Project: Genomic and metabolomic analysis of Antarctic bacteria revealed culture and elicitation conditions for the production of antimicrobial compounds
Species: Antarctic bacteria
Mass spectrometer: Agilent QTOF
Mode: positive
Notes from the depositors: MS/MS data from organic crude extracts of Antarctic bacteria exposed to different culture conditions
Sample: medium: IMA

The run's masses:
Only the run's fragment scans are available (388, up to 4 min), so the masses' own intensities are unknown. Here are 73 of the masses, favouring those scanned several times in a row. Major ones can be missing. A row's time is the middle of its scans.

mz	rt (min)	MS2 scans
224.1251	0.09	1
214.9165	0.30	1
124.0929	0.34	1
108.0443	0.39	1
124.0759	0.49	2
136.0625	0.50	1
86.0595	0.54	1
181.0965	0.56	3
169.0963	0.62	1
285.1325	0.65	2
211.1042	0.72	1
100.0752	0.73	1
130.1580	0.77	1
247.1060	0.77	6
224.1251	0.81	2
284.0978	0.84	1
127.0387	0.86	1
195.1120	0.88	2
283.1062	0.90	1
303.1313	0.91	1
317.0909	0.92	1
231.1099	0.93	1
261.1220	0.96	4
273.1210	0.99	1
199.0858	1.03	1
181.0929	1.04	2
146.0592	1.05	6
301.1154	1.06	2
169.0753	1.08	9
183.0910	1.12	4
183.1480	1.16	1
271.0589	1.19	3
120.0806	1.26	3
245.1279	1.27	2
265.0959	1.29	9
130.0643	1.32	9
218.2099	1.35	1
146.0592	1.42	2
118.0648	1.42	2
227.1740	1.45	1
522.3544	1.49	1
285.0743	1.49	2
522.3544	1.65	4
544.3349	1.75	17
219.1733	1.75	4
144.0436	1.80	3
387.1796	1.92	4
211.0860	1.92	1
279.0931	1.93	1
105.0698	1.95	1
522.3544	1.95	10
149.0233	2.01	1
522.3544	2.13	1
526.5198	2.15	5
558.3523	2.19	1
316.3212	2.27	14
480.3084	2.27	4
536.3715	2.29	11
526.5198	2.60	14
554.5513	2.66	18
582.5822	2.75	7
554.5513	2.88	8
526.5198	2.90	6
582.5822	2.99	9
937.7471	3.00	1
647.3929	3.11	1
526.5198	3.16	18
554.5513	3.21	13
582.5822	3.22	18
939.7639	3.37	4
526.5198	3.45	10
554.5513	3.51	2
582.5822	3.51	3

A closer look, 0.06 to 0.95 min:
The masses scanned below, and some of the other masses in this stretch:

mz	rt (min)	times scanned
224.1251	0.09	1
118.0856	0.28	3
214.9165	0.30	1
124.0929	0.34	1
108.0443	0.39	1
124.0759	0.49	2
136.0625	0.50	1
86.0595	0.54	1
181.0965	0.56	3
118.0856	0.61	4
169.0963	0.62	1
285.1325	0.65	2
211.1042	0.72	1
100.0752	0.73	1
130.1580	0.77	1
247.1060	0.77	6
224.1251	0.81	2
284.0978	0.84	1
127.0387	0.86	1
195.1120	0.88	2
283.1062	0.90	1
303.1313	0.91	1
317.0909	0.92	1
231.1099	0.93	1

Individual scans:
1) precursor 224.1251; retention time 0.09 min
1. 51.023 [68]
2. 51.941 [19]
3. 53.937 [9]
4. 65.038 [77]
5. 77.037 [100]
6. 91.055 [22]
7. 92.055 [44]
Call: Ion formula probably C12H18NO3+. This scan alone may not settle the call. Confidence 0.78.
Peak assignments:
- 51.023 = C4H3+
- 65.038 = C5H5+
- 77.037 = C6H5+
- 91.055 = C7H7+

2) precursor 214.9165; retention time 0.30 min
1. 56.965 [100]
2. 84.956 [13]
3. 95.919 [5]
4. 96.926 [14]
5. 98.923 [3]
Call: Likely inorganic or metal-containing ion. Confidence 0.80.

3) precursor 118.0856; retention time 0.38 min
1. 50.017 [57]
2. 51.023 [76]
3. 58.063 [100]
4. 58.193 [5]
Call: The ion is C5H12NO2+. This scan alone may not settle the call. Some main peaks are unassigned, so the spectrum may be mixed.

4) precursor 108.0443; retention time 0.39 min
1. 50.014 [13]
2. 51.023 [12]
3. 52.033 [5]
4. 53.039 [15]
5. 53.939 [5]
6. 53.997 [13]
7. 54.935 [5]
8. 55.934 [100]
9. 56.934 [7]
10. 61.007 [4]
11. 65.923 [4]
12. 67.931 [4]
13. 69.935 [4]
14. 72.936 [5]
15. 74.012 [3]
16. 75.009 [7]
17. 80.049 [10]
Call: Likely formula C6H5NO ([M+H]+, ion C6H6NO+). Some main peaks are unassigned, so the spectrum may be mixed.

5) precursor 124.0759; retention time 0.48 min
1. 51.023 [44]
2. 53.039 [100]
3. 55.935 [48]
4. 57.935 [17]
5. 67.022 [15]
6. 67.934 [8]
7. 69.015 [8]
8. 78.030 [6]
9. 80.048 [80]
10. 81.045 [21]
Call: Likely formula C7H9NO ([M+H]+, ion C7H10NO+). Confidence 0.89.
Possible structures for C7H10NO [M]+ (probability):
- 2-pyridin-1-ium-1-ylethanol, OCC[n+]1ccccc1, p=17%
- none of these, p=83%
Peak assignments:
- 51.023 = C4H3+ (loss of C3H7NO)
- 53.039 = C4H5+ (loss of C3H5NO)
- 80.048 = C5H6N+ (loss of C2H4O)

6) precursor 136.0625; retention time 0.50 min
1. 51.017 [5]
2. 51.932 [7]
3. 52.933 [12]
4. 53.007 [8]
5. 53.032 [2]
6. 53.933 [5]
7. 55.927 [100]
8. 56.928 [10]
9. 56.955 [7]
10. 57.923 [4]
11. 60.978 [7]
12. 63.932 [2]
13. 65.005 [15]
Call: Ion formula probably C5H6N5+. This scan alone may not settle the call. Some main peaks are unassigned, so the spectrum may be mixed.

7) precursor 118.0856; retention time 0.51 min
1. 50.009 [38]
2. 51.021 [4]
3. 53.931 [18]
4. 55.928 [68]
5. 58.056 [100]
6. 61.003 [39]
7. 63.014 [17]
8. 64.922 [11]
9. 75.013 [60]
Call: Ion formula probably C5H12NO2+. This scan alone may not settle the call. Some main peaks are unassigned, so the spectrum may be mixed.

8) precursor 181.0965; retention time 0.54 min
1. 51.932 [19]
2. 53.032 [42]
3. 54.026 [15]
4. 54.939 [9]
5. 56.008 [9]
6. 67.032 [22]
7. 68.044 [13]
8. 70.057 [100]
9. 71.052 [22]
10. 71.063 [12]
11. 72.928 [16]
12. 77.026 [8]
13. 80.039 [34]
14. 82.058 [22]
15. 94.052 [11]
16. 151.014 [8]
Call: The ion is C9H13N2O2+. This scan alone may not settle the call. Some main peaks are unassigned, so the spectrum may be mixed.

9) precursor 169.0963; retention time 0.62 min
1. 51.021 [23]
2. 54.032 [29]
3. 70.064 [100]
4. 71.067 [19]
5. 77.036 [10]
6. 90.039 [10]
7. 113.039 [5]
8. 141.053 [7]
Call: Ion formula probably C8H13N2O2+. Confidence 0.73.
Peak assignments:
- 51.021 = C4H3+
- 54.032 = C3H4N+
- 70.064 = C4H8N+ (loss of C4H5NO2)

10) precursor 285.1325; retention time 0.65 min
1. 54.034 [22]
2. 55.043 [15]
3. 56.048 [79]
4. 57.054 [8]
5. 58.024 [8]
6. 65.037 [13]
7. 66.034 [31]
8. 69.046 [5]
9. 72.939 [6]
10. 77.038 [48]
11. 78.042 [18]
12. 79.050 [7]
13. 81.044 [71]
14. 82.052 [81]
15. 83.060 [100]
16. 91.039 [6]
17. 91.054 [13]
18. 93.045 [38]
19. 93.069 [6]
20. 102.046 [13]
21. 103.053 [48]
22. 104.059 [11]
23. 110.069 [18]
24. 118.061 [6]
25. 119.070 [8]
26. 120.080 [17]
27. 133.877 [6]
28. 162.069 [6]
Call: Tentative formulas, best first: C15H17N4O2+ 0.48. By mass alone: 91.039 C3H7O3+, 56.048 C3H6N+, 54.034 C3H4N+.

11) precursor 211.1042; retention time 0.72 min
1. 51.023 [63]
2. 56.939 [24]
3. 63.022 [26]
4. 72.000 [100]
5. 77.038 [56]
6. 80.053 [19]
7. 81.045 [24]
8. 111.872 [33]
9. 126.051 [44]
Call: No confident match or formula.

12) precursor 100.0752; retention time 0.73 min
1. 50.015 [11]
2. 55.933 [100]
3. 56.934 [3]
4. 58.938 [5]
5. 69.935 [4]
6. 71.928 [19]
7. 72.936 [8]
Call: Ion formula probably C5H10NO+. Some main peaks are unassigned, so the spectrum may be mixed.

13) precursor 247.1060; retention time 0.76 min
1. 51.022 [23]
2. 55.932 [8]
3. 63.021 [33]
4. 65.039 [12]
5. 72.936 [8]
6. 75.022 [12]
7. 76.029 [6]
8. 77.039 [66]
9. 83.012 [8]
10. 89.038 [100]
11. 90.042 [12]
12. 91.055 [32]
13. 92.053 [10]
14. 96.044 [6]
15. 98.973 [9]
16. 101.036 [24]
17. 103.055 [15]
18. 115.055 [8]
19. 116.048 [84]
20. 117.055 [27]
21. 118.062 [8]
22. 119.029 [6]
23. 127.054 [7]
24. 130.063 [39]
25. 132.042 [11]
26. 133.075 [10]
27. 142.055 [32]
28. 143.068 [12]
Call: Likely formula C13H14N2O3 ([M+H]+, ion C13H15N2O3+). Confidence 0.92.
Peak assignments:
- 51.022 = C4H3+
- 65.039 = C5H5+
- 77.039 = C6H5+
- 83.012 = C4H3O2+
- 89.038 = C7H5+
- 91.055 = C7H7+
- 96.044 = C5H6NO+
- 103.055 = C8H7+
- 115.055 = C9H7+
- 116.048 = C8H6N+
- 117.055 = C5H9O3+
- 127.054 = C10H7+
- 130.063 = C9H8N+
- 133.075 = C8H9N2+

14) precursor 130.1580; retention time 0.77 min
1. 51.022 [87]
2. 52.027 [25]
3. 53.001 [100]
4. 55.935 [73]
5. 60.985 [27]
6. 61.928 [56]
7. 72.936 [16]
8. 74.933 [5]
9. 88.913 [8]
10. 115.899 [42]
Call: Ion formula probably C8H20N+. This scan alone may not settle the call. Some main peaks are unassigned, so the spectrum may be mixed.

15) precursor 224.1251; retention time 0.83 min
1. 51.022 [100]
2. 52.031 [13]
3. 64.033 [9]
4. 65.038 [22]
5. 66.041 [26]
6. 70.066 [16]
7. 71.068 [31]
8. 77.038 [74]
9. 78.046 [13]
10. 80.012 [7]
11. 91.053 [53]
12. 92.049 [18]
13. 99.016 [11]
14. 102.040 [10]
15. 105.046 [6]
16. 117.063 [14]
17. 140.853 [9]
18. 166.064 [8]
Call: Ion formula probably C12H18NO3+. This scan alone may not settle the call. Confidence 0.70.
Peak assignments:
- 51.022 = C4H3+
- 65.038 = C5H5+
- 70.066 = C4H8N+
- 77.038 = C6H5+
- 80.012 = C4H2NO+
- 91.053 = C7H7+
- 92.049 = C6H6N+

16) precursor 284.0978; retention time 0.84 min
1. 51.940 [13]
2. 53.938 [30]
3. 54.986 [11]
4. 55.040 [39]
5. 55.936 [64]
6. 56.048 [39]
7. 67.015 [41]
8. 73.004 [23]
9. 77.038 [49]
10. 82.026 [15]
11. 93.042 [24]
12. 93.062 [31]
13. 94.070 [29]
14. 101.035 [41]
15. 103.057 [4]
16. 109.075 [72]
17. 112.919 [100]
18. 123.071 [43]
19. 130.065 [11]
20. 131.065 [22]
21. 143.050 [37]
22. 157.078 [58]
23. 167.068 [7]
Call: By mass alone: 130.065 C9H8N+, 56.048 C3H6N+.

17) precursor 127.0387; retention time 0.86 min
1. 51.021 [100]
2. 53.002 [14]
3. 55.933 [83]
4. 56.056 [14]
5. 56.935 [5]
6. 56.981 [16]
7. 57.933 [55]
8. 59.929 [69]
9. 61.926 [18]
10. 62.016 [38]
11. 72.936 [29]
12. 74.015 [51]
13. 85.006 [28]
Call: The ion is C6H7O3+. Some main peaks are unassigned, so the spectrum may be mixed.

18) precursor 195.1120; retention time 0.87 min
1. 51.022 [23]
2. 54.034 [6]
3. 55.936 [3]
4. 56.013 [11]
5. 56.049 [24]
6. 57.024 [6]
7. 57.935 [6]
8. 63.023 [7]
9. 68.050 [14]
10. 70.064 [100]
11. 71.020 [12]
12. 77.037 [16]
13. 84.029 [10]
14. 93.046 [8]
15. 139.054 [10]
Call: Likely formula C10H14N2O2 ([M+H]+, ion C10H15N2O2+). Confidence 0.74.
Possible structures for C10H14N2O2 [M+H]+ (probability):
- O=C1C2CCCN2C(=O)C2CCCN12, p=19%
- none of these, p=81%
Peak assignments:
- 51.022 = C4H3+
- 54.034 = C3H4N+
- 56.013 = C2H2NO+
- 56.049 = C3H6N+
- 63.023 = C5H3+
- 68.050 = C4H6N+
- 70.064 = C4H8N+
- 77.037 = C6H5+

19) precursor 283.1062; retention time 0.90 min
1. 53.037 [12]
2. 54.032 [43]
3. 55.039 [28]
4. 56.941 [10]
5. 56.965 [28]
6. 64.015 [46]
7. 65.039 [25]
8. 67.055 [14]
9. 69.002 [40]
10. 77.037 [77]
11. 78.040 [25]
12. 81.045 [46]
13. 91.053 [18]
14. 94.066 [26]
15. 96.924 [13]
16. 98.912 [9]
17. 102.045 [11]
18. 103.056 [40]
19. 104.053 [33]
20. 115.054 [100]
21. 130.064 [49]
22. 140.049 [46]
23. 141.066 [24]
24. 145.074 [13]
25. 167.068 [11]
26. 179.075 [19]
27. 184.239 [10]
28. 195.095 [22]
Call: Likely formula C16H14N2O3 ([M+H]+, ion C16H15N2O3+). This scan alone may not settle the call. Confidence 0.73.
Peak assignments:
- 53.037 = C4H5+
- 54.032 = C3H4N+
- 65.039 = C5H5+
- 67.055 = C5H7+
- 81.045 = C4H5N2+
- 91.053 = C7H7+
- 94.066 = C6H8N+
- 115.054 = C9H7+
- 130.064 = C9H8N+
- 140.049 = C10H6N+
- 141.066 = C6H9N2O2+
- 167.068 = C9H11O3+

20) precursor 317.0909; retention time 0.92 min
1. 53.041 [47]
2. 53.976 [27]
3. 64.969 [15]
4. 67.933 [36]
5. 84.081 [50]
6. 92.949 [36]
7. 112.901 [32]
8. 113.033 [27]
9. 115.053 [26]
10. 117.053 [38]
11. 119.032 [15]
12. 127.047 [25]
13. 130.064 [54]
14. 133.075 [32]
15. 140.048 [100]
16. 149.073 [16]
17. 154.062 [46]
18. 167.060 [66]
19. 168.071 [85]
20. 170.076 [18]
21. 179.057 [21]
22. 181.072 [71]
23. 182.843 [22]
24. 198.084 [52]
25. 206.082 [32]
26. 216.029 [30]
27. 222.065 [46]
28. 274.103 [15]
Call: By mass alone: 117.053 C5H9O3+, 113.033 C4H5N2O2+, 84.081 C5H10N+. Possible markers: 84.081 (lysine or pipecolate immonium).

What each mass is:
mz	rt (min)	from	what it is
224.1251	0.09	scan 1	tentatively C12H18NO3+
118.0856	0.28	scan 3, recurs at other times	probably C5H12NO2+ (the spectrum may be mixed) (perhaps background, or a peak's tail)
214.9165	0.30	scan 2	probably an inorganic or metal-containing ion
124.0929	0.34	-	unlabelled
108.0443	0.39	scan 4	probably C6H5NO [M+H]+ (the spectrum may be mixed)
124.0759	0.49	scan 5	probably C7H9NO [M+H]+
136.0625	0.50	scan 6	tentatively C5H6N5+ (the spectrum may be mixed)
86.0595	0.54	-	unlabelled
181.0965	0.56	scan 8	probably C9H13N2O2+ (the spectrum may be mixed)
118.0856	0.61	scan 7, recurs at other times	tentatively C5H12NO2+ (the spectrum may be mixed) (perhaps background, or a peak's tail)
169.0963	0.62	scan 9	tentatively C8H13N2O2+
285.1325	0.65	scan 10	unlabelled
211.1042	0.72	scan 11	unlabelled
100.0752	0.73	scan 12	tentatively C5H10NO+ (the spectrum may be mixed)
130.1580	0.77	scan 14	tentatively C8H20N+ (the spectrum may be mixed)
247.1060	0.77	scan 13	probably C13H14N2O3 [M+H]+
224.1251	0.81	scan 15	tentatively C12H18NO3+
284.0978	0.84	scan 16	unlabelled
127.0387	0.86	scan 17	probably C6H7O3+ (the spectrum may be mixed)
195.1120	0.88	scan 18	probably C10H14N2O2 [M+H]+
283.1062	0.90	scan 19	probably C16H14N2O3 [M+H]+
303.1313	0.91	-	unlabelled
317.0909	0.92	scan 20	unlabelled
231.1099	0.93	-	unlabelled